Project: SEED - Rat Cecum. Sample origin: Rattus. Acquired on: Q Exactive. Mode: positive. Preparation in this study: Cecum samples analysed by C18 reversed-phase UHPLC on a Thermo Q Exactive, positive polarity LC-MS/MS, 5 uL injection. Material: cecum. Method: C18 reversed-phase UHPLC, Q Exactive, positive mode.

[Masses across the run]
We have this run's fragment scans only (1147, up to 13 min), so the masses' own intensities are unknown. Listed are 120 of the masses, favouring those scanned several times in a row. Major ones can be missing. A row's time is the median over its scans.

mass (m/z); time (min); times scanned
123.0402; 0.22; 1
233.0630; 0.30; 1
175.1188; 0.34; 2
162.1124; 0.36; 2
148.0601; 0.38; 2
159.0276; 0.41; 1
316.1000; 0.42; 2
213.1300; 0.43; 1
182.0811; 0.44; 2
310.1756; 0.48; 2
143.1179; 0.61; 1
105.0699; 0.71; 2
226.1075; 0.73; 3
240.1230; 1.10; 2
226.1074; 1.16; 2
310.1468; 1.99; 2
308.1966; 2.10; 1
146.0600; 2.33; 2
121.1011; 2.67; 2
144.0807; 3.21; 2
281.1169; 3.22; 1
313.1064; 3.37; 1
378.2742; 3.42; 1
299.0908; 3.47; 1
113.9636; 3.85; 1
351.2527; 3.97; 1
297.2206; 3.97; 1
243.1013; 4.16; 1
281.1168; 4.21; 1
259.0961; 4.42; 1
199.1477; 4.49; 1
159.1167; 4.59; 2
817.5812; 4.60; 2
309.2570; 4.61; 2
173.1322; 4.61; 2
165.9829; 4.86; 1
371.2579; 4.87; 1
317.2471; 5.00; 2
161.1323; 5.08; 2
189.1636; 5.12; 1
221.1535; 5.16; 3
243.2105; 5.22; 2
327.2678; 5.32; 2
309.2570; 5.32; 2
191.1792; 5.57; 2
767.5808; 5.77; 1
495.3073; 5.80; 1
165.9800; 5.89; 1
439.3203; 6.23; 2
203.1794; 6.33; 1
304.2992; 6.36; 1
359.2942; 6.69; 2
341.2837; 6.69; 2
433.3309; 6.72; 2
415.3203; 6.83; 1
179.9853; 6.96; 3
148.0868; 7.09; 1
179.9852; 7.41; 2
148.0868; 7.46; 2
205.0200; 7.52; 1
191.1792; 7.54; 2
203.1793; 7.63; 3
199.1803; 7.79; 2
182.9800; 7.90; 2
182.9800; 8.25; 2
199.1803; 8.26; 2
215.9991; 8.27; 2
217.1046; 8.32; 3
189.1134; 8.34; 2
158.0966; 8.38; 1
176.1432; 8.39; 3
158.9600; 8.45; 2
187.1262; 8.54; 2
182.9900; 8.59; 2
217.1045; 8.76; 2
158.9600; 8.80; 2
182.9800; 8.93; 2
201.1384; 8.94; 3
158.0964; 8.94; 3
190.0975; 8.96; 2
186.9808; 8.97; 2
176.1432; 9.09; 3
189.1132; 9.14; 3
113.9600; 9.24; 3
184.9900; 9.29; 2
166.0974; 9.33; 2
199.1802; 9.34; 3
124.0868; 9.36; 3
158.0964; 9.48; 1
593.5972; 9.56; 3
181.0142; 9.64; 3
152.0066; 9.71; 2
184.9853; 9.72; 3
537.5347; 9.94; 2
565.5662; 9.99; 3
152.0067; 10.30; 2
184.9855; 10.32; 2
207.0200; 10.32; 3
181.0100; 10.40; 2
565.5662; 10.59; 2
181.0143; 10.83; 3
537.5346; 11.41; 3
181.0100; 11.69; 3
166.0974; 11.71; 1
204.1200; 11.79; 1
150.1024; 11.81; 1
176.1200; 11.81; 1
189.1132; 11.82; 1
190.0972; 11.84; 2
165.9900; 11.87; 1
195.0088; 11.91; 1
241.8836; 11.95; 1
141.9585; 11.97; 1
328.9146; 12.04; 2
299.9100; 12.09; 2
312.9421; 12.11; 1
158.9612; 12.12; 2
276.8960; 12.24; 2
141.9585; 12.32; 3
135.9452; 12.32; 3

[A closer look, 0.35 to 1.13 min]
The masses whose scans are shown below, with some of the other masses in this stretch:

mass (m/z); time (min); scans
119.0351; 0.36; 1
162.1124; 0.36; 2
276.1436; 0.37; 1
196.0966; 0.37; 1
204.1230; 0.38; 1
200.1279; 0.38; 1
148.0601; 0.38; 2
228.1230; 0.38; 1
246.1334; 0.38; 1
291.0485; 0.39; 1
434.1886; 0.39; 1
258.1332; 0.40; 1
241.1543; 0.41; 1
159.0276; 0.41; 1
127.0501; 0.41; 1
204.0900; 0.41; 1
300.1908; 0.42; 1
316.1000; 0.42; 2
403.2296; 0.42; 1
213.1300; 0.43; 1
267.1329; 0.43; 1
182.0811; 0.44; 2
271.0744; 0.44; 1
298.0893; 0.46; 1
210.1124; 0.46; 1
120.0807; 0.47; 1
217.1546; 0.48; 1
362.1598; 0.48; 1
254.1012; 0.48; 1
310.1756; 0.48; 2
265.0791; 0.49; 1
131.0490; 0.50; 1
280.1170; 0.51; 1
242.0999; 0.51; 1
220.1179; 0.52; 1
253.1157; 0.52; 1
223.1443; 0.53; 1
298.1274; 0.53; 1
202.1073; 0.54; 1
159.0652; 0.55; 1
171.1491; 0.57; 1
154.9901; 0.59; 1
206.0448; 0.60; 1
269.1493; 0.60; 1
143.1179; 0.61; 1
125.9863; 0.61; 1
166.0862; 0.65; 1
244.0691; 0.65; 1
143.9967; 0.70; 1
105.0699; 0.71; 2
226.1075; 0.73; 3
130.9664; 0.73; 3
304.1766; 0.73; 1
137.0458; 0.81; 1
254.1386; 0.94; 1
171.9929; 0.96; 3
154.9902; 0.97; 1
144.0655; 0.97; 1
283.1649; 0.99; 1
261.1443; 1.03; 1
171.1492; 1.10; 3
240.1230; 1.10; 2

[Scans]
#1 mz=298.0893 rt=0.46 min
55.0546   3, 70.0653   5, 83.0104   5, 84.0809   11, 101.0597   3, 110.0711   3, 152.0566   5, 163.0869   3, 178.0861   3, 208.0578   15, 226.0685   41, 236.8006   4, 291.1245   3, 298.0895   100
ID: Best ion formula, uncertain: C11H17NNaO7+.
Peaks:
- 55.0546: C4H7+
- 70.0653: C4H8N+
- 83.0104: C2H4NaO2+
- 84.0809: C5H10N+
- 101.0597: C5H9O2+
- 178.0861: C10H12NO2+
- 208.0578: C8H11NNaO4+ (C3H6O3 lost)
- 226.0685: C8H13NNaO5+ (C3H4O2 lost)
- 298.0895: C11H17NNaO7+ precursor
Chance of each structure for C11H17NO7 [M+Na]+:
- CC(O)=NC1C2OCC(O2)C(O)C1OC(C)C(=O)O (14%)
- not listed (86%)

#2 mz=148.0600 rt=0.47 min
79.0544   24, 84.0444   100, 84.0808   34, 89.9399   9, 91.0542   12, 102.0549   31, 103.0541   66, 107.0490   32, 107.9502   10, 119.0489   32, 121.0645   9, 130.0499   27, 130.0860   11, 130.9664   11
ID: Likely glutamic acid, NC(CCC(=O)O)C(=O)O (C5H9NO4, [M+H]+).

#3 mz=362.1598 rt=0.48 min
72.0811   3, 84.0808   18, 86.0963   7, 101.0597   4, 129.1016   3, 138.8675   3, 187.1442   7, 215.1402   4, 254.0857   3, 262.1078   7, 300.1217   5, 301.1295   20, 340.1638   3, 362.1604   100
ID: Fragments with one fitting formula: 101.0597 C5H9O2+, 86.0963 C5H12N+, 84.0808 C5H10N+, 72.0811 C4H10N+. Possible markers: 86.0963 (leucine or isoleucine immonium), 84.0808 (lysine or pipecolate immonium).

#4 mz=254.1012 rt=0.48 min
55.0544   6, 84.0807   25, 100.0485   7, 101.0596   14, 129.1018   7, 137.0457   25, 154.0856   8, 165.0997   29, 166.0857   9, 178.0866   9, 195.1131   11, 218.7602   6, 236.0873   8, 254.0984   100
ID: Fragments with one fitting formula: 137.0457 C5H5N4O+, 101.0596 C5H9O2+, 84.0807 C5H10N+, 55.0544 C4H7+. Possible markers: 84.0807 (lysine or pipecolate immonium).

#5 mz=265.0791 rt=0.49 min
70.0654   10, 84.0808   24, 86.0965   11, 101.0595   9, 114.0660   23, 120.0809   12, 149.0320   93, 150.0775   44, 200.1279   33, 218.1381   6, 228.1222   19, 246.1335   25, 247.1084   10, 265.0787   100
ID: [M+Na]+ of C10H14N2O5; probably Thymidine, Cc1cn(C2CC(O)C(CO)O2)c(=O)[nH]c1=O or a near isomer.

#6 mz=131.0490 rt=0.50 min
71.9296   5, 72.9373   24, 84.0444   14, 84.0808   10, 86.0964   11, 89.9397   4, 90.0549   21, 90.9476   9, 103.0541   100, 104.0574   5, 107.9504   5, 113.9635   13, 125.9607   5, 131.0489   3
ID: Neutral losses: CO to 103.0541. Fragments with one fitting formula: 103.0541 C8H7+, 84.0808 C5H10N+.

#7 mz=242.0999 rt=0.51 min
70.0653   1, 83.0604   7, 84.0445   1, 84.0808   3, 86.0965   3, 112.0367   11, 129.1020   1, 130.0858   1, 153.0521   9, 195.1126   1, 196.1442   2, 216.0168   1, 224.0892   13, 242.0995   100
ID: Likely pantothenic acid, CC(C)(CO)C(O)C(=O)NCCC(=O)O (C9H17NO5, [M+Na]+).
Peaks:
- 70.0653: C4H8N+
- 84.0445: C4H6NO+
- 84.0808: C5H10N+
- 86.0965: C5H12N+
- 112.0367: C3H7NNaO2+
- 130.0858: C6H12NO2+
- 153.0521: C6H10NaO3+ (C3H7NO2 lost)
- 224.0892: C9H15NNaO4+ (H2O lost)
- 242.0995: C9H17NNaO5+ precursor
Chance of each structure for C9H17NO5 [M+Na]+:
- pantothenic acid, CC(C)(CO)C(O)C(=O)NCCC(=O)O (87%)
- not listed (13%)

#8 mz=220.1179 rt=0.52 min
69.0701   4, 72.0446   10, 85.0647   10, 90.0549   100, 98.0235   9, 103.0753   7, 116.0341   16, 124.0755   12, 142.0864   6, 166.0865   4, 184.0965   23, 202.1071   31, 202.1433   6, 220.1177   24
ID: Appears at about the same time as scan 7, and the two masses fit one molecule, C9H17NO5, as [M+Na]+ there and [M+H]+ here. [M+H]+ of pantothenic acid (C9H17NO5); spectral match. OC(=O)CCNC(=O)C(O)C(C)(C)CO Regioisomers cannot be ruled out by MS2.
Peaks:
- 69.0701: C5H9+
- 72.0446: C3H6NO+
- 85.0647: C5H9O+
- 90.0549: C3H8NO2+
- 98.0235: C4H4NO2+
- 103.0753: C5H11O2+
- 116.0341: C4H6NO3+
- 124.0755: C7H10NO+
- 142.0864: C7H12NO2+ (C2H6O3 lost)
- 166.0865: C9H12NO2+ (3 H2O lost)
- 184.0965: C9H14NO3+ (2 H2O lost)
- 202.1071: C9H16NO4+ (H2O lost)
- 220.1177: C9H18NO5+ precursor

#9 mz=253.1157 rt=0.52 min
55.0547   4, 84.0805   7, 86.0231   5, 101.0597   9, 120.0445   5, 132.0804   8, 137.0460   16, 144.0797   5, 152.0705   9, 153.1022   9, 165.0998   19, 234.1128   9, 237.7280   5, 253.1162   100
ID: Composition C10H18N2NaO4+; not identified further. A better scan would help confirm this.
Peaks:
- 55.0547: C4H7+
- 84.0805: C5H10N+
- 86.0231: C3H4NO2+
- 101.0597: C5H9O2+
- 120.0445: C7H6NO+
- 132.0804: C9H10N+
- 152.0705: C8H10NO2+
- 153.1022: C8H13N2O+
- 165.0998: C7H14N2NaO+ (C3H4O3 lost)
- 253.1162: C10H18N2NaO4+ precursor

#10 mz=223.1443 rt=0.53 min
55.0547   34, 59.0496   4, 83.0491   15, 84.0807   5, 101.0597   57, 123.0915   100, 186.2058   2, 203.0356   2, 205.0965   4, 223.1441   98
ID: Best ion formula, uncertain: C12H19N2O2+.
Peaks:
- 55.0547: C4H7+
- 59.0496: C3H7O+
- 83.0491: C5H7O+
- 84.0807: C5H10N+
- 101.0597: C5H9O2+
- 123.0915: C7H11N2+
- 223.1441: C12H19N2O2+ precursor

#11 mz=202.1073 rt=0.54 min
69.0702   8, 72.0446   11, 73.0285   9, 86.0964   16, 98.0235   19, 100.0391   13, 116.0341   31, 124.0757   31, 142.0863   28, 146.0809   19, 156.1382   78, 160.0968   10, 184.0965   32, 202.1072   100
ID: Likely pantothenic acid, CC(C)(CO)C(O)C(=O)NCCC(=O)O (C9H17NO5, [M+H-H2O]+). Class: Organooxygen compounds.
Peaks:
- 69.0702: C5H9+
- 72.0446: C3H6NO+
- 73.0285: C3H5O2+
- 86.0964: C5H12N+
- 98.0235: C4H4NO2+
- 100.0391: C4H6NO2+
- 116.0341: C4H6NO3+ (C5H10O lost)
- 124.0757: C7H10NO+ (C2H6O3 lost)
- 142.0863: C7H12NO2+ (C2H4O2 lost)
- 146.0809: C6H12NO3+ (C3H4O lost)
- 160.0968: C7H14NO3+ (C2H2O lost)
- 184.0965: C9H14NO3+ (H2O lost)
- 202.1072: C9H16NO4+ precursor
Chance of each structure for C9H17NO5 [M+H-H2O]+:
- pantothenic acid, CC(C)(CO)C(O)C(=O)NCCC(=O)O (83%)
- not listed (17%)

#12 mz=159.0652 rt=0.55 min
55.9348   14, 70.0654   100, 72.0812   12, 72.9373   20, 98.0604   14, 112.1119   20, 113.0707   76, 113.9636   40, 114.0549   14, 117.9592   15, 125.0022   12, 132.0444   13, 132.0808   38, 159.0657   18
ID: Fragments with one fitting formula: 114.0549 C5H8NO2+, 113.0707 C5H9N2O+, 98.0604 C5H8NO+.

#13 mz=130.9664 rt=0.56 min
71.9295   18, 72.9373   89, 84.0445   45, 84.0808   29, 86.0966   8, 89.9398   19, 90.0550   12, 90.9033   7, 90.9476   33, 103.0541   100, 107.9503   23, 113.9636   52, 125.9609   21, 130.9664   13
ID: Reads as iron adduct ion (FeC2H5NO2+).

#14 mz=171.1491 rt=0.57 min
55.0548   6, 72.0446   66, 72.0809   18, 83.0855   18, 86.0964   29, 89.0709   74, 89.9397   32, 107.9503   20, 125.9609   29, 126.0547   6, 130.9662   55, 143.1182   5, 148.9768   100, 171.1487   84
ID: Best ion formula, uncertain: C9H19N2O+.

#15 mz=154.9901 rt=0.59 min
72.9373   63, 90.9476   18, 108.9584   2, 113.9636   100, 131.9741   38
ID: Likely inorganic or metal-containing ion.

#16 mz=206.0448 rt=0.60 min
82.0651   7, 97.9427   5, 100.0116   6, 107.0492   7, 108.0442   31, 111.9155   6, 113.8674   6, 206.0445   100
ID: Best ion formula, uncertain: C10H8NO4+.
Peaks:
- 107.0492: C7H7O+ (C3HNO3 lost)
- 108.0442: C6H6NO+ (C4H2O3 lost)
- 206.0445: C10H8NO4+ precursor

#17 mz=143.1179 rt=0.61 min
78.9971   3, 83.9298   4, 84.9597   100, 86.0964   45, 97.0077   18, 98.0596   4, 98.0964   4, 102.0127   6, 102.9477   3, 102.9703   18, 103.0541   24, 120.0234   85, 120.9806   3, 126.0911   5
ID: C7H15N2O+; most likely C7H14N2O as [M+H]+. No structure assigned. Some main peaks are unassigned, so the spectrum may be mixed.

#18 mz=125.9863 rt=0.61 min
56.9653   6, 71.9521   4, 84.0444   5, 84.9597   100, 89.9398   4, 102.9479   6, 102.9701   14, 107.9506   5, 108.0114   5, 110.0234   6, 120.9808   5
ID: Reads as calcium adduct ion (CaC3H4NO2+).

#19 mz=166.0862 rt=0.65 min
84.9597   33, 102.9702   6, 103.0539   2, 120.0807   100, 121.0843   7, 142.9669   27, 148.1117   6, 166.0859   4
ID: Likely Phenylalanine, NC(Cc1ccccc1)C(=O)O (C9H11NO2, [M+H]+). Class: Carboxylic acids and derivatives.
Peaks:
- 120.0807: C8H10N+ phenylalanine immonium
- 166.0859: C9H12NO2+ precursor
Chance of each structure for C9H11NO2 [M+H]+:
- Phenylalanine, NC(Cc1ccccc1)C(=O)O (85%)
- not listed (15%)

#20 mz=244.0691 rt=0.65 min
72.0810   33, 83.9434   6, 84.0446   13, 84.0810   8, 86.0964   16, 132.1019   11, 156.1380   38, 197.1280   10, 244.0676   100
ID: Composition C10H11N3NaO3+; not identified further. Another ion of the same compound would help confirm this.

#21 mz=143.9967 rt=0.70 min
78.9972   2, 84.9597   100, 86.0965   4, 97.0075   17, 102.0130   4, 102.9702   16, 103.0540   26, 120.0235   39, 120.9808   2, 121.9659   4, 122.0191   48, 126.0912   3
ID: Likely inorganic or metal-containing ion. A better scan would help confirm this.

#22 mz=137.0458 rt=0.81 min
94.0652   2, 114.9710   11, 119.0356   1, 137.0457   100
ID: Composition C5H5N4O+; not identified further. A better scan would help confirm this.

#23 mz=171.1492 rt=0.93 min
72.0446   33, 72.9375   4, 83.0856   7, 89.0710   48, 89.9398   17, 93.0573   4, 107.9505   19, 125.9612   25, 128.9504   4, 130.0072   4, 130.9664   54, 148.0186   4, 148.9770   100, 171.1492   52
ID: Best ion formula, uncertain: C9H19N2O+. Some main peaks are unassigned, so the spectrum may be mixed.

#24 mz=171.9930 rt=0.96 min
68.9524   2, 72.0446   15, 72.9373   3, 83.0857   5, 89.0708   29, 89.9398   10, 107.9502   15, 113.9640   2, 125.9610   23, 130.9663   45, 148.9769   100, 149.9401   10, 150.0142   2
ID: Likely inorganic or metal-containing ion.

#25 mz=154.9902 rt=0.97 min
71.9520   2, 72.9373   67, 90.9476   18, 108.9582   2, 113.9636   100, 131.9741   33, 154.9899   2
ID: Likely inorganic or metal-containing ion.

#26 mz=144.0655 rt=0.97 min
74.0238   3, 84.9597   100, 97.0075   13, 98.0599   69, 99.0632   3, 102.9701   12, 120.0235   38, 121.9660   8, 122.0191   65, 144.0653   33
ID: Best ion formula, uncertain: C6H10NO3+. The call may need more than this one scan. Some main peaks are unassigned, so the spectrum may be mixed.

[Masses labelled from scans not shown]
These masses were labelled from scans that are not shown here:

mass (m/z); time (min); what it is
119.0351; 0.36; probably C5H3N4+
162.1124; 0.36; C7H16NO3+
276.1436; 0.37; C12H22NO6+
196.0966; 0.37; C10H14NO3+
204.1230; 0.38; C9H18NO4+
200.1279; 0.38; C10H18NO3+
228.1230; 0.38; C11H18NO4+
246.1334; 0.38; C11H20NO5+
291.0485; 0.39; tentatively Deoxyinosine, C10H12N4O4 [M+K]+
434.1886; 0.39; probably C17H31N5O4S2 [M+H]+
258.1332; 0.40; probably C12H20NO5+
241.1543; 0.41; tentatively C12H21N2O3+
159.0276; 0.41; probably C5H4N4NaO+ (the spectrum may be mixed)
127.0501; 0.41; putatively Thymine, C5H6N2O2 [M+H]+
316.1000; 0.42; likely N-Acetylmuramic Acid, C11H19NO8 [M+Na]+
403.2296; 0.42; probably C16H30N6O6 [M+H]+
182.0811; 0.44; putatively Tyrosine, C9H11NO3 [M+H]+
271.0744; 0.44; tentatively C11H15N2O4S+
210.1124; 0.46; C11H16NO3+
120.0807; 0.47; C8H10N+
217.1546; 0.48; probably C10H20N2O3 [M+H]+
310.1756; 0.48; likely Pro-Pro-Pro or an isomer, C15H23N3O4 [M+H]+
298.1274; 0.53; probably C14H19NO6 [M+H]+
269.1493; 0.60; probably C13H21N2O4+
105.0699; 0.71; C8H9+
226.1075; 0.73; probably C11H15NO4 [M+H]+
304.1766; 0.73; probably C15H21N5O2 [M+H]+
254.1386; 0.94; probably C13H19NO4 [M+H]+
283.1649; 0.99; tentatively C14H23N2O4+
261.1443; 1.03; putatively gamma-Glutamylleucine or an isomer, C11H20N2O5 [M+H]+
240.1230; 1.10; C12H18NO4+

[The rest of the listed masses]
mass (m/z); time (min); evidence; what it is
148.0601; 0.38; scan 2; likely glutamic acid, C5H9NO4 [M+H]+
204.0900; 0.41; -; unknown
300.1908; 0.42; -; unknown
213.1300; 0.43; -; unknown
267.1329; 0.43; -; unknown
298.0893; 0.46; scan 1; tentatively C11H17NNaO7+
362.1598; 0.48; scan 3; unknown
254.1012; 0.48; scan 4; unknown
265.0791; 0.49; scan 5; likely Thymidine or an isomer, C10H14N2O5 [M+Na]+
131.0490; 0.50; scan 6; unknown
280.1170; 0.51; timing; probably [M+H-H2O]+ of the molecule that gives 298.1274 (C14H19NO6)
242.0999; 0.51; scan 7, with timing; probably [M+Na]+ of the molecule that gives 220.1179 (putatively pantothenic acid)
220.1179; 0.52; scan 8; putatively pantothenic acid, C9H17NO5 [M+H]+
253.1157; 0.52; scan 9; probably C10H18N2NaO4+
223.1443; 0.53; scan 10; tentatively C12H19N2O2+
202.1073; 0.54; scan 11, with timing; probably [M+H-H2O]+ of the molecule that gives 220.1179 (putatively pantothenic acid)
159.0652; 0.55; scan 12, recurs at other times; unknown (perhaps background, or a peak's tail)
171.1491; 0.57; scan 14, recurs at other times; tentatively C9H19N2O+ (perhaps background, or a peak's tail)
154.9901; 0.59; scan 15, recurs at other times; probably an inorganic or metal-containing ion (perhaps background, or a peak's tail)
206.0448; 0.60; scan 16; tentatively C10H8NO4+
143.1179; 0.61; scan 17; probably C7H14N2O [M+H]+ (the spectrum may be mixed)
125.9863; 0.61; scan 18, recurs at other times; probably a calcium adduct ion (perhaps background, or a peak's tail)
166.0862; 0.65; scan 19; likely Phenylalanine, C9H11NO2 [M+H]+
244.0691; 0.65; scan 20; probably C10H11N3NaO3+
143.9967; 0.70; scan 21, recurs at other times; probably an inorganic or metal-containing ion (perhaps background, or a peak's tail)
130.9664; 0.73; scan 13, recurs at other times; probably an iron adduct ion (perhaps background, or a peak's tail)
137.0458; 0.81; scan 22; probably C5H5N4O+
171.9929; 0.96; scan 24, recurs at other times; probably an inorganic or metal-containing ion (perhaps background, or a peak's tail)
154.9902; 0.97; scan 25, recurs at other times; probably an inorganic or metal-containing ion (perhaps background, or a peak's tail)
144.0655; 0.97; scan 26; tentatively C6H10NO3+ (the spectrum may be mixed)
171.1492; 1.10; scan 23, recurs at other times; tentatively C9H19N2O+ (the spectrum may be mixed) (perhaps background, or a peak's tail)

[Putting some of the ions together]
- At 0.52 min, 3 masses probably come from one molecule, putatively pantothenic acid (C9H17NO5): 220.1179 [M+H]+, 242.0999 [M+Na]+ and 202.1073 [M+H-H2O]+.
- At 0.53 min, 2 masses probably come from one molecule, C14H19NO6: 298.1274 [M+H]+ and 280.1170 [M+H-H2O]+.